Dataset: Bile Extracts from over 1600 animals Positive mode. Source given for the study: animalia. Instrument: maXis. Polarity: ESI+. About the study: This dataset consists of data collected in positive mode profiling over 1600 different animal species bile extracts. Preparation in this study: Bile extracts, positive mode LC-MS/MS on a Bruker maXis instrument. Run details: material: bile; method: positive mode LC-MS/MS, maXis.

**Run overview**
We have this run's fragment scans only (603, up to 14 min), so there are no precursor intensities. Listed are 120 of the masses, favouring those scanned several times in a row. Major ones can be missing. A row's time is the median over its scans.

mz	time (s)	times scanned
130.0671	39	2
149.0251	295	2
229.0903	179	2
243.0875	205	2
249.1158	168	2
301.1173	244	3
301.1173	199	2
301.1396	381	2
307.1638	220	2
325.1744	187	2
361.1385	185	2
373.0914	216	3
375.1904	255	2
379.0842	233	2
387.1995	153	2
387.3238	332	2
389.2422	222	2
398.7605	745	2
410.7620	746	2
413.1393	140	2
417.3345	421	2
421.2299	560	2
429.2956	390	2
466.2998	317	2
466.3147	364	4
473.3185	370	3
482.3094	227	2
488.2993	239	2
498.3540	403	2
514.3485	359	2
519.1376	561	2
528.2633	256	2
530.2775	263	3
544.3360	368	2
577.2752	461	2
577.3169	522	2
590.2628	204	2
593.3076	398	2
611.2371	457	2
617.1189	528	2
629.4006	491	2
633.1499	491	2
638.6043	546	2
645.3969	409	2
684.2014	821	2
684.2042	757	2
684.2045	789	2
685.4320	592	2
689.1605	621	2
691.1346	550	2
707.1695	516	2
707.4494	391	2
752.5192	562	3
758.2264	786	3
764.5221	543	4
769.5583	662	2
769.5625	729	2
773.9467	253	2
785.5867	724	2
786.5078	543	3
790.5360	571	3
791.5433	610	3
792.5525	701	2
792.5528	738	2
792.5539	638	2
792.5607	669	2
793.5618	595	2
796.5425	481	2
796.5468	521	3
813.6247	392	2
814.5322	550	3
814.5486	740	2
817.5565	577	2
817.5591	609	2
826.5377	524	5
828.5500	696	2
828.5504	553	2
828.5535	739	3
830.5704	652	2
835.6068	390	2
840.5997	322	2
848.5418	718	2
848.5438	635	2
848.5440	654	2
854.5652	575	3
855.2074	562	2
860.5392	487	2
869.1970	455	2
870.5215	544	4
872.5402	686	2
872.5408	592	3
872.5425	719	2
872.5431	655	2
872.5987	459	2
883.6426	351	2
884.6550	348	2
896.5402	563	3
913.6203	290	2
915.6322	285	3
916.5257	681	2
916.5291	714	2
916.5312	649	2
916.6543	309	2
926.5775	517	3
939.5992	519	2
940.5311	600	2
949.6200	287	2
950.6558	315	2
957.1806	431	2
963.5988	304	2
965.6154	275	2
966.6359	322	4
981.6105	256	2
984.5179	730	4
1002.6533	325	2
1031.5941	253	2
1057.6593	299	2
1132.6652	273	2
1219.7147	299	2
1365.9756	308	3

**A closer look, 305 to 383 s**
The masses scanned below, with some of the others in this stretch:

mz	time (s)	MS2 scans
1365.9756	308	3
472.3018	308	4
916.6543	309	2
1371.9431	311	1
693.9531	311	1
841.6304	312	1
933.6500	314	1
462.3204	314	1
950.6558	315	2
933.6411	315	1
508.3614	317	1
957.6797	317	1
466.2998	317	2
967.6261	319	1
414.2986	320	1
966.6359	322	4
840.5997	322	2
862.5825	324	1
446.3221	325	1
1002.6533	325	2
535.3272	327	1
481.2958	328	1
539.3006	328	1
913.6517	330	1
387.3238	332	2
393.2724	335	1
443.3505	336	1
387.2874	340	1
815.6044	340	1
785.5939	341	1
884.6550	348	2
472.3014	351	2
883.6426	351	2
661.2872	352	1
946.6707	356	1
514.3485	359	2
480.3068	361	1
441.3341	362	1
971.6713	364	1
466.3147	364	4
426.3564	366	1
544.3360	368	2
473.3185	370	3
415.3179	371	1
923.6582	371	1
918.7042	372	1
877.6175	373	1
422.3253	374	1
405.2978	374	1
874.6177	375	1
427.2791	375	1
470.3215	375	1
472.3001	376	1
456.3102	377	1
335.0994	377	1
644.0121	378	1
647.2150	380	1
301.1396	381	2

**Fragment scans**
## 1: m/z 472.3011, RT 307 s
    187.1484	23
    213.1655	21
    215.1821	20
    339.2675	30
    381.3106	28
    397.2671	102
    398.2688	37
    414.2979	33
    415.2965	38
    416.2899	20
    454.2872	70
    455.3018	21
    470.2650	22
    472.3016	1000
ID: Ion formula C26H43NNaO5+; adduct and structure open. This scan alone may not settle the call. Confidence 0.91.
Annotated peaks: m/z 213.1655 C16H21+ | m/z 215.1821 C16H23+ | m/z 381.3106 C25H42NaO+ (loss of CHNO4) | m/z 472.3016 precursor

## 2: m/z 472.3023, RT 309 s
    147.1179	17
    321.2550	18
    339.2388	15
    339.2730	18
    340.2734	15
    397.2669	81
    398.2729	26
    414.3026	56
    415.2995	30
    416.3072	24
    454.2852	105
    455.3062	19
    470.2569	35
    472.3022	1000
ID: Tentative composition C26H43NNaO5+.

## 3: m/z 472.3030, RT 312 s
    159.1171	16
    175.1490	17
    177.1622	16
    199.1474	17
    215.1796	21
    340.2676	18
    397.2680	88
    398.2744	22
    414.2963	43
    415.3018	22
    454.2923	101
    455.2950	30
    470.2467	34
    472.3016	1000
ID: [M+Na]+ of C26H43NO5; a weak lead is glycodeoxycholic acid, CC(CCC(=O)NCC(=O)O)C1CCC2C3CCC4CC(O)CCC4(C)C3CC(O)C12C or something close to it. Confidence 0.58. Class: Steroids and steroid derivatives.
Ranked candidates for C26H43NO5 [M+Na]+: glycodeoxycholic acid, CC(CCC(=O)NCC(=O)O)C1CCC2C3CCC4CC(O)CCC4(C)C3CC(O)C12C: 0.23 | Glycohyodeoxycholic acid, CC(CCC(=O)NCC(=O)O)C1CCC2C3CC(O)C4CC(O)CCC4(C)C3CCC12C: 0.03 | something else: 0.74
Annotated peaks: m/z 159.1171 C12H15+ | m/z 175.1490 C13H19+ | m/z 340.2676 C23H34NO+ | m/z 414.2963 C24H41NNaO3+ (loss of C2H2O2) | m/z 454.2923 C26H41NNaO4+ (loss of H2O) | m/z 472.3016 precursor

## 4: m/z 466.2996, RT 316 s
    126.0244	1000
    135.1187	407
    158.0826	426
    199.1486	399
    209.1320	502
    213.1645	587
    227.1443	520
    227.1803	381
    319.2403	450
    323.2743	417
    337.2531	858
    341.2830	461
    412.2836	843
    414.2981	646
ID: Ion formula C26H44NO4S+; adduct and structure open. Confidence 1.00.
Annotated peaks: m/z 135.1187 C10H15+ | m/z 158.0826 C7H12NO3+ | m/z 199.1486 C15H19+ | m/z 209.1320 C16H17+ | m/z 213.1645 C16H21+ | m/z 227.1443 C16H19O+ | m/z 227.1803 C17H23+ | m/z 319.2403 C24H31+ | m/z 323.2743 C24H35+ | m/z 337.2531 C24H33O+ | m/z 341.2830 C24H37O+ | m/z 412.2836 C26H38NO3+ | m/z 414.2981 C26H40NO3+

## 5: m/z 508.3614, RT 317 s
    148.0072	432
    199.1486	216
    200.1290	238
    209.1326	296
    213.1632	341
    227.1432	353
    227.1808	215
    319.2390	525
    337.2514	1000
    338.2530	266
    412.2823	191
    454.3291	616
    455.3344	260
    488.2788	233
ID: Level 3: C29H49NO6 | [M+H]+ | Val-CA or isomer | CC(C)C(NC(=O)CCC(C)C1CCC2C3C(O)CC4CC(O)CCC4(C)C3CC(O)C12C)C(=O)O.
Annotated peaks: m/z 199.1486 C15H19+ | m/z 200.1290 C10H18NO3+ | m/z 209.1326 C16H17+ | m/z 213.1632 C16H21+ | m/z 227.1432 C16H19O+ | m/z 227.1808 C17H23+

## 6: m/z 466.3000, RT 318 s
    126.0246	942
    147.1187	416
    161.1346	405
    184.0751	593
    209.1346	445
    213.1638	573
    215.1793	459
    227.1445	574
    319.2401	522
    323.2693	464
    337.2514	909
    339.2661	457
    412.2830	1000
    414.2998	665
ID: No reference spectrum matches. No confident formula.

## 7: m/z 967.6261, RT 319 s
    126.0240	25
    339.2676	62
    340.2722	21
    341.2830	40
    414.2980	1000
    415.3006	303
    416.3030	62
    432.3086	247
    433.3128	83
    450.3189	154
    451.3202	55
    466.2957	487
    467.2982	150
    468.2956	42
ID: Tentative composition C53H88N2NaO12+. Another ion of the same compound would help confirm this. Confidence 0.68.

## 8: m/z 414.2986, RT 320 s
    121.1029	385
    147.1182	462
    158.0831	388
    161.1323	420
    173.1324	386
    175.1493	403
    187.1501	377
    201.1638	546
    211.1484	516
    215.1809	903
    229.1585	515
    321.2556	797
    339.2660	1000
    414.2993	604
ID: Ion formula C26H40NO3+; adduct and structure open. Confidence 1.00.
Annotated peaks: m/z 121.1029 C9H13+ | m/z 147.1182 C11H15+ | m/z 158.0831 C7H12NO3+ | m/z 161.1323 C12H17+ | m/z 173.1324 C13H17+ | m/z 175.1493 C13H19+ | m/z 187.1501 C14H19+ | m/z 201.1638 C15H21+ | m/z 211.1484 C16H19+ | m/z 215.1809 C16H23+ | m/z 229.1585 C16H21O+ | m/z 321.2556 C24H33+ (loss of C2H7NO3) | m/z 339.2660 C24H35O+ (loss of C2H5NO2) | m/z 414.2993 precursor

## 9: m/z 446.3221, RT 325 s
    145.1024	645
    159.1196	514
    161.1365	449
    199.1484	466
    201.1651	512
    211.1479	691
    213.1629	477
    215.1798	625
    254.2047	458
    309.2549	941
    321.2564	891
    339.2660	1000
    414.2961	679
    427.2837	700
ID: Tentative composition C27H44NO4+. Confidence 0.60.
Annotated peaks: m/z 145.1024 C11H13+ | m/z 199.1484 C15H19+ | m/z 201.1651 C15H21+ | m/z 211.1479 C16H19+ | m/z 213.1629 C16H21+ | m/z 215.1798 C16H23+ | m/z 321.2564 C24H33+ | m/z 339.2660 C24H35O+

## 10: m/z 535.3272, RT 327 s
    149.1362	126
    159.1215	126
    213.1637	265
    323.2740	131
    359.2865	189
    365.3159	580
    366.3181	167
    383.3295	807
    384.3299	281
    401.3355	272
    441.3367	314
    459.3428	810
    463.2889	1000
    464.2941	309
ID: Tentative composition C27H51O8S+. Another ion of the same compound would help confirm this.

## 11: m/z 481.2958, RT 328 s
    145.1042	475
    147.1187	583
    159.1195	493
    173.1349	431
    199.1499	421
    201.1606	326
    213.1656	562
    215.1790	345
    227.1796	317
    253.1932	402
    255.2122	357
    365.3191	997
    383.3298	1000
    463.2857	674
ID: Likely formula C27H48O7S ([M+H-2H2O]+, ion C27H45O5S+). Confidence 0.91.
Ranked candidates for C27H48O7S [M+H-2H2O]+: CC(CCCC(C)C1CCC2C3C(O)CC4CC(O)CCC4(C)C3CC(O)C12C)COS(=O)(=O)O (in silico): 0.10 | something else: 0.90
Annotated peaks: m/z 145.1042 C8H17S+ | m/z 147.1187 C11H15+ | m/z 159.1195 C9H19S+ | m/z 199.1499 C15H19+ | m/z 215.1790 C16H23+ | m/z 227.1796 C17H23+ | m/z 253.1932 C19H25+ | m/z 255.2122 C19H27+ | m/z 383.3298 C27H43O+ (loss of H2O4S) | m/z 463.2857 C27H43O4S+ (loss of H2O)

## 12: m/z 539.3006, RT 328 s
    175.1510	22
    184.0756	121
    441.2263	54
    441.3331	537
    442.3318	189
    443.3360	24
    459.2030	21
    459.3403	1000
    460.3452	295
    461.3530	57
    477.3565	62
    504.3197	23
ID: Likely formula C27H48O7S ([M+Na]+, ion C27H48NaO7S+).

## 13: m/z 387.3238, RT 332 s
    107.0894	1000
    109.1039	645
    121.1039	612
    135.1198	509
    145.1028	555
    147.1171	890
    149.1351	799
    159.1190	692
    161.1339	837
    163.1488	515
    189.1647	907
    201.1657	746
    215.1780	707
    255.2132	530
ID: Likely formula C26H46O4 ([M+H-2H2O]+, ion C26H43O2+).

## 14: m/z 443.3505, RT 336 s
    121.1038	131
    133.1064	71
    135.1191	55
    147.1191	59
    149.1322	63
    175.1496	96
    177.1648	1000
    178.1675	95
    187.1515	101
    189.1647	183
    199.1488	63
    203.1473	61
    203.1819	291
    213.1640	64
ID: Likely formula C29H46O3 ([M+H]+, ion C29H47O3+). Confidence 0.82.
Annotated peaks: m/z 147.1191 C11H15+ | m/z 149.1322 C11H17+ | m/z 175.1496 C13H19+ | m/z 177.1648 C13H21+ | m/z 189.1647 C14H21+ | m/z 199.1488 C15H19+ | m/z 203.1819 C15H23+ | m/z 213.1640 C16H21+

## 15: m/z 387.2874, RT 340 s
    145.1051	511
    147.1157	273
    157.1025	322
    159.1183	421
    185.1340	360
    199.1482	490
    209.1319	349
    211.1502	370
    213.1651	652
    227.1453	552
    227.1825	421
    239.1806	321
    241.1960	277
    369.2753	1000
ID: Ion formula C25H39O3+; adduct and structure open. Confidence 1.00.
Annotated peaks: m/z 147.1157 C11H15+ | m/z 157.1025 C12H13+ | m/z 159.1183 C12H15+ | m/z 185.1340 C14H17+ | m/z 199.1482 C15H19+ | m/z 209.1319 C16H17+ | m/z 211.1502 C16H19+ | m/z 213.1651 C16H21+ | m/z 227.1453 C16H19O+ | m/z 227.1825 C17H23+ | m/z 239.1806 C18H23+ | m/z 241.1960 C18H25+

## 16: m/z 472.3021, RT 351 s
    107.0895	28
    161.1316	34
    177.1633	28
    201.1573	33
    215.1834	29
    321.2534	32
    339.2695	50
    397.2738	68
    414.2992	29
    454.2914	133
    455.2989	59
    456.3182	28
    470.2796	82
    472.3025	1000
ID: Tentative composition C26H43NNaO5+. Confidence 0.68.
Ranked candidates for C26H43NO5 [M+Na]+: glycodeoxycholic acid, CC(CCC(=O)NCC(=O)O)C1CCC2C3CCC4CC(O)CCC4(C)C3CC(O)C12C: 0.17 | Glycohyodeoxycholic acid, CC(CCC(=O)NCC(=O)O)C1CCC2C3CC(O)C4CC(O)CCC4(C)C3CCC12C: 0.04 | Glycoursodeoxycholic acid, CC(CCC(=O)NCC(=O)O)C1CCC2C3C(O)CC4CC(O)CCC4(C)C3CCC12C: 0.04 | something else: 0.75
Annotated peaks: m/z 397.2738 C24H38NaO3+ (loss of C2H5NO2) | m/z 454.2914 C26H41NNaO4+ (loss of H2O) | m/z 472.3025 precursor

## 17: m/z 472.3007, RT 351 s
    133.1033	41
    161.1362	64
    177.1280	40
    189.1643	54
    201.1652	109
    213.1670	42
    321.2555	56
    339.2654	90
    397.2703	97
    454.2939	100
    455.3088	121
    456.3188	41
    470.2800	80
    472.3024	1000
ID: Ion formula C28H42NO5+; adduct and structure open. This scan alone may not settle the call. Confidence 0.91.
Annotated peaks: m/z 133.1033 C10H13+ | m/z 177.1280 C12H17O+ | m/z 189.1643 C14H21+ | m/z 201.1652 C15H21+ | m/z 321.2555 C24H33+ | m/z 454.2939 C28H40NO4+ (loss of H2O) | m/z 472.3024 precursor

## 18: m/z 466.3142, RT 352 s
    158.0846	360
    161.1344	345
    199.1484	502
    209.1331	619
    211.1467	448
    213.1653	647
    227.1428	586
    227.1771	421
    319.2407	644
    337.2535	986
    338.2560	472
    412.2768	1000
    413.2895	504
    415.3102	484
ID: Likely glycocholic acid, CC(CCC(=O)NCC(=O)O)C1CCC2C3C(O)CC4CC(O)CCC4(C)C3CC(O)C12C (C26H43NO6, [M+H]+). Confidence 0.81.
Ranked candidates for C26H43NO6 [M+H]+: glycocholic acid, CC(CCC(=O)NCC(=O)O)C1CCC2C3C(O)CC4CC(O)CCC4(C)C3CC(O)C12C: 0.81 | CC(CCC(=O)NCC(=O)O)C1CCC2C3(O)CCC4CC(O)CCC4(C)C3CC(O)C12C: 0.05 | something else: 0.14
Annotated peaks: m/z 161.1344 C12H17+ | m/z 199.1484 C15H19+ | m/z 209.1331 C16H17+ | m/z 211.1467 C16H19+ | m/z 213.1653 C16H21+ | m/z 227.1428 C16H19O+ | m/z 319.2407 C24H31+ | m/z 337.2535 C24H33O+ | m/z 413.2895 C23H41O6+ (loss of C3H3N)

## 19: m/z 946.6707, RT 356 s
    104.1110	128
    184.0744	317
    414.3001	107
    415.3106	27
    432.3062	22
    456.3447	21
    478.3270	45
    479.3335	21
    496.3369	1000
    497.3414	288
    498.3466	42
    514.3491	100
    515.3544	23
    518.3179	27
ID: Tentative composition C51H97NO12P+. Confidence 0.63.

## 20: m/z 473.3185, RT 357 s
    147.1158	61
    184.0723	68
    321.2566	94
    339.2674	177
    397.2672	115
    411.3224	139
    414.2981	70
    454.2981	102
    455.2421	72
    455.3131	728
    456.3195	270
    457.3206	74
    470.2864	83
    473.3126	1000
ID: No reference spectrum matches. Tentative formulas, best first: C28H45N2O2S+, score 0.13. Neutral losses: H2O to 455.3131.

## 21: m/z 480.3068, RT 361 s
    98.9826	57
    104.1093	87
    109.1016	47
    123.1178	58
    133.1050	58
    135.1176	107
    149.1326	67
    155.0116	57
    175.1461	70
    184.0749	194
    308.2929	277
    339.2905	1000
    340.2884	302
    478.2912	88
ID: Ion formula C23H47NO7P+; adduct and structure open. Confidence 1.00. Class: Glycerophospholipids.
Annotated peaks: m/z 109.1016 C8H13+ | m/z 123.1178 C9H15+ | m/z 135.1176 C10H15+ | m/z 149.1326 C11H17+ | m/z 155.0116 C3H8O5P+ | m/z 308.2929 C20H38NO+ | m/z 339.2905 C21H39O3+ | m/z 340.2884 C20H38NO3+

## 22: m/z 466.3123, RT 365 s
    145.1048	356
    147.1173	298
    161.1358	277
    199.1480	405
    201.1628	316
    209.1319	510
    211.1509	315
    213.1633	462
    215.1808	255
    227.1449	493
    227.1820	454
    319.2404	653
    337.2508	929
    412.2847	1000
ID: C26H43NO6, [M+H]+: glycocholic acid or an isomer (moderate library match). CC(CCC(=O)NCC(=O)O)C1CCC2C3C(O)CC4CC(O)CCC4(C)C3CC(O)C12C.
Annotated peaks: m/z 147.1173 C11H15+ | m/z 199.1480 C15H19+ | m/z 201.1628 C15H21+ | m/z 209.1319 C16H17+ | m/z 211.1509 C16H19+ | m/z 213.1633 C16H21+ | m/z 215.1808 C16H23+ | m/z 227.1449 C16H19O+ | m/z 227.1820 C17H23+ | m/z 319.2404 C24H31+ | m/z 337.2508 C24H33O+ | m/z 412.2847 C26H38NO3+ (loss of 3 H2O)

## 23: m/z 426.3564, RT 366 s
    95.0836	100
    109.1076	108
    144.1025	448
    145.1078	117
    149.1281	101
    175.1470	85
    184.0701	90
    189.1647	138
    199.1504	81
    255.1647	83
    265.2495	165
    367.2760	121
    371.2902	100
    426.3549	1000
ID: Tentative composition C25H48NO4+.

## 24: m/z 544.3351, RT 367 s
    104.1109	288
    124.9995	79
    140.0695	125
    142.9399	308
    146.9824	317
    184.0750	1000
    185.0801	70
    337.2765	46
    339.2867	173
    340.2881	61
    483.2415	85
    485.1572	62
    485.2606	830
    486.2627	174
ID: Ion formula C26H52NNaO7P+; adduct and structure open. Confidence 0.95.
Annotated peaks: m/z 146.9824 C2H5NaO4P+ | m/z 337.2765 C21H37O3+ | m/z 339.2867 C19H40NaO3+ | m/z 485.2606 C23H43NaO7P+ (loss of C3H9N)

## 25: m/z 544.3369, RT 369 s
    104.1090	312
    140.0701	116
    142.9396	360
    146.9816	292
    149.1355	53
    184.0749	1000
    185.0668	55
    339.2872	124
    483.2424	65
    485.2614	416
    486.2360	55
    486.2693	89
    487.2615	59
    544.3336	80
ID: Tentatively the lipid LPC 20:4 (C28H50NO7P, [M+H]+). Confidence 0.59.
Annotated peaks: m/z 104.1090 C5H14NO+ | m/z 140.0701 C7H10NO2+ | m/z 339.2872 C21H39O3+

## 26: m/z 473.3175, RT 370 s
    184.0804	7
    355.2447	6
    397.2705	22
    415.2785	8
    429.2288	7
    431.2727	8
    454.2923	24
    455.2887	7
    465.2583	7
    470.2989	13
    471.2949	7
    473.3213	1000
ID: Tentative composition C27H46NaO5+. This scan alone may not settle the call.

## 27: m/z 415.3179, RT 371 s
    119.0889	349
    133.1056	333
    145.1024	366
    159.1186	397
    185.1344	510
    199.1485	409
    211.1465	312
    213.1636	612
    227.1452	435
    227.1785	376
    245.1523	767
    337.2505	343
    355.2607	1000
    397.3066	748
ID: Ion formula C27H43O3+; adduct and structure open. Confidence 1.00. Class: Steroids and steroid derivatives.
Annotated peaks: m/z 145.1024 C11H13+ | m/z 159.1186 C12H15+ | m/z 185.1344 C14H17+ | m/z 199.1485 C15H19+ | m/z 213.1636 C16H21+ | m/z 227.1452 C16H19O+ | m/z 227.1785 C17H23+ | m/z 245.1523 C16H21O2+ | m/z 337.2505 C24H33O+ | m/z 355.2607 C24H35O2+ (loss of C3H8O)

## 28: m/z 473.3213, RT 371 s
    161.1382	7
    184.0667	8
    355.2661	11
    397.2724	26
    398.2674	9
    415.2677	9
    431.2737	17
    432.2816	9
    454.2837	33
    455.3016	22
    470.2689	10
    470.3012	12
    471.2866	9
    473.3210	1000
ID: Tentative composition C27H46NaO5+. This scan alone may not settle the call.

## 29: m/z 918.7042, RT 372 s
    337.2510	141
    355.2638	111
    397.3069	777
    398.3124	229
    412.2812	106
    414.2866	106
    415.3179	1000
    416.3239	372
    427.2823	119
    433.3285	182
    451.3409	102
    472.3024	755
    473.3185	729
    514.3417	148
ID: Likely formula C27H46O5 ([2M+NH4]+, ion C54H96NO10+). Another ion of the same compound would help confirm this. Confidence 0.88.
Annotated peaks: m/z 337.2510 C24H33O+ | m/z 355.2638 C24H35O2+ | m/z 414.2866 C22H40NO6+ | m/z 415.3179 C27H43O3+ | m/z 427.2823 C27H39O4+ | m/z 433.3285 C27H45O4+ | m/z 473.3185 C36H41+ | m/z 514.3417 C27H48NO8+

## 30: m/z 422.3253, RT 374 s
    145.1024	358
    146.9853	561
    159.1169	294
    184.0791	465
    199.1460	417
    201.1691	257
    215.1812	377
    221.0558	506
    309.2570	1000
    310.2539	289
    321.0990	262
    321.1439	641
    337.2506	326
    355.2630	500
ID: Ion formula C25H44NO4+; adduct and structure open.

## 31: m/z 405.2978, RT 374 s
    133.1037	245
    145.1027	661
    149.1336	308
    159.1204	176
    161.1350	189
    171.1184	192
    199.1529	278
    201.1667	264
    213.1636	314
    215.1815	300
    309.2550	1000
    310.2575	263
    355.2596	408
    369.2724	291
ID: Ion formula C25H41O4+; adduct and structure open. This scan alone may not settle the call.

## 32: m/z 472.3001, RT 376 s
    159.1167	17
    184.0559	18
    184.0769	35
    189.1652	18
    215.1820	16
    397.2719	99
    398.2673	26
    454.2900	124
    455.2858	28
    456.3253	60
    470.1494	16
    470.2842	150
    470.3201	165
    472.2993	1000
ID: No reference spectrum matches. No confident formula. Neutral losses: H2O to 454.2900, C2H5NO2 to 397.2719.

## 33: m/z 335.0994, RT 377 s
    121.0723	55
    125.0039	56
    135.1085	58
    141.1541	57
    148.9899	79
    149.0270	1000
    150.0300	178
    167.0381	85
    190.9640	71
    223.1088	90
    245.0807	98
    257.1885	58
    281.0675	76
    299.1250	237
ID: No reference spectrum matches. Tentative formulas, best first: C12H20N2O7P+, score 0.18. Neutral losses: HCl to 299.1250.

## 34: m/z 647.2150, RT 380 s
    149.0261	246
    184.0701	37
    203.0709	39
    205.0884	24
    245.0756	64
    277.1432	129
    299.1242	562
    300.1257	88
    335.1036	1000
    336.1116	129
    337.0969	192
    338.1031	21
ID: Likely formula C16H21ClO4 ([2M+Na]+, ion C32H42Cl2NaO8+). Another ion of the same compound would help confirm this. Confidence 0.77.
Annotated peaks: m/z 245.0756 C15H14ClO+

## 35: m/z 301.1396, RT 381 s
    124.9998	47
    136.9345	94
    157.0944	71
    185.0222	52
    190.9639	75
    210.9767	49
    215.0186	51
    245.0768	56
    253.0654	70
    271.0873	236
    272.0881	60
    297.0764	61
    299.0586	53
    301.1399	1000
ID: Tentative composition C16H22NaO4+. This scan alone may not settle the call.

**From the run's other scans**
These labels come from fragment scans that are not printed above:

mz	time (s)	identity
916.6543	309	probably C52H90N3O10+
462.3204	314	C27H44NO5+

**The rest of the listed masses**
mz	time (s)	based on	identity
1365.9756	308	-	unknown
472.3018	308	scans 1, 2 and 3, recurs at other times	tentatively glycodeoxycholic acid or an isomer, C26H43NO5 [M+Na]+ (perhaps background, or a peak's tail)
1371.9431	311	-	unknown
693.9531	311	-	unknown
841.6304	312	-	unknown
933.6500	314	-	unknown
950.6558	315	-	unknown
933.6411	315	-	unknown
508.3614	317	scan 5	tentatively Val-CA or an isomer, C29H49NO6 [M+H]+
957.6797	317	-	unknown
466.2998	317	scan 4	C26H44NO4S+
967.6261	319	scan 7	tentatively C53H88N2NaO12+
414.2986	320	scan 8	C26H40NO3+
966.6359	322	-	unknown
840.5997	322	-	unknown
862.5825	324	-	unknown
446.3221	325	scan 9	tentatively C27H44NO4+
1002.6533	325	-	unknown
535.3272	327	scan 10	tentatively C27H51O8S+
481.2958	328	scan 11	probably C27H48O7S [M+H-2H2O]+
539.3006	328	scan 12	probably C27H48O7S [M+Na]+
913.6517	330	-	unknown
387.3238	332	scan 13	probably C26H46O4 [M+H-2H2O]+
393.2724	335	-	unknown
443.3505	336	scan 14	probably C29H46O3 [M+H]+
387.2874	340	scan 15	C25H39O3+
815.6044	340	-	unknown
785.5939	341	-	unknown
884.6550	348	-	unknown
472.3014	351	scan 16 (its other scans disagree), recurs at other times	tentatively C26H43NNaO5+ (perhaps background, or a peak's tail)
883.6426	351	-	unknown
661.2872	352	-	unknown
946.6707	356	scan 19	tentatively C51H97NO12P+
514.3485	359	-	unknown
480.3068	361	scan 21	C23H47NO7P+
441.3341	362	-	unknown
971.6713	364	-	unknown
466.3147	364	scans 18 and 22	likely glycocholic acid, C26H43NO6 [M+H]+
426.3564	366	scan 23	tentatively C25H48NO4+
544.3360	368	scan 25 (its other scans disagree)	tentatively LPC 20:4, C28H50NO7P [M+H]+
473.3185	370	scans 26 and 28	tentatively C27H46NaO5+
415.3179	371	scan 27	C27H43O3+
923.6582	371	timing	probably [2M+Na]+ of the molecule that gives 918.7042 (C27H46O5)
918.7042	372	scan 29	probably C27H46O5 [2M+NH4]+
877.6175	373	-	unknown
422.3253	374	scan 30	probably C25H44NO4+
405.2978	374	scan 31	probably C25H41O4+
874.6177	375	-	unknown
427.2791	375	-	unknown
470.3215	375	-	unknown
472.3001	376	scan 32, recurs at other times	unknown (perhaps background, or a peak's tail)
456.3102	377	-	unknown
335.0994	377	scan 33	unknown
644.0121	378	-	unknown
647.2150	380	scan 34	probably C16H21ClO4 [2M+Na]+
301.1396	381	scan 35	tentatively C16H22NaO4+

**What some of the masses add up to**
- At 372 s, 2 masses probably come from one molecule, C27H46O5: 918.7042 [2M+NH4]+ and 923.6582 [2M+Na]+.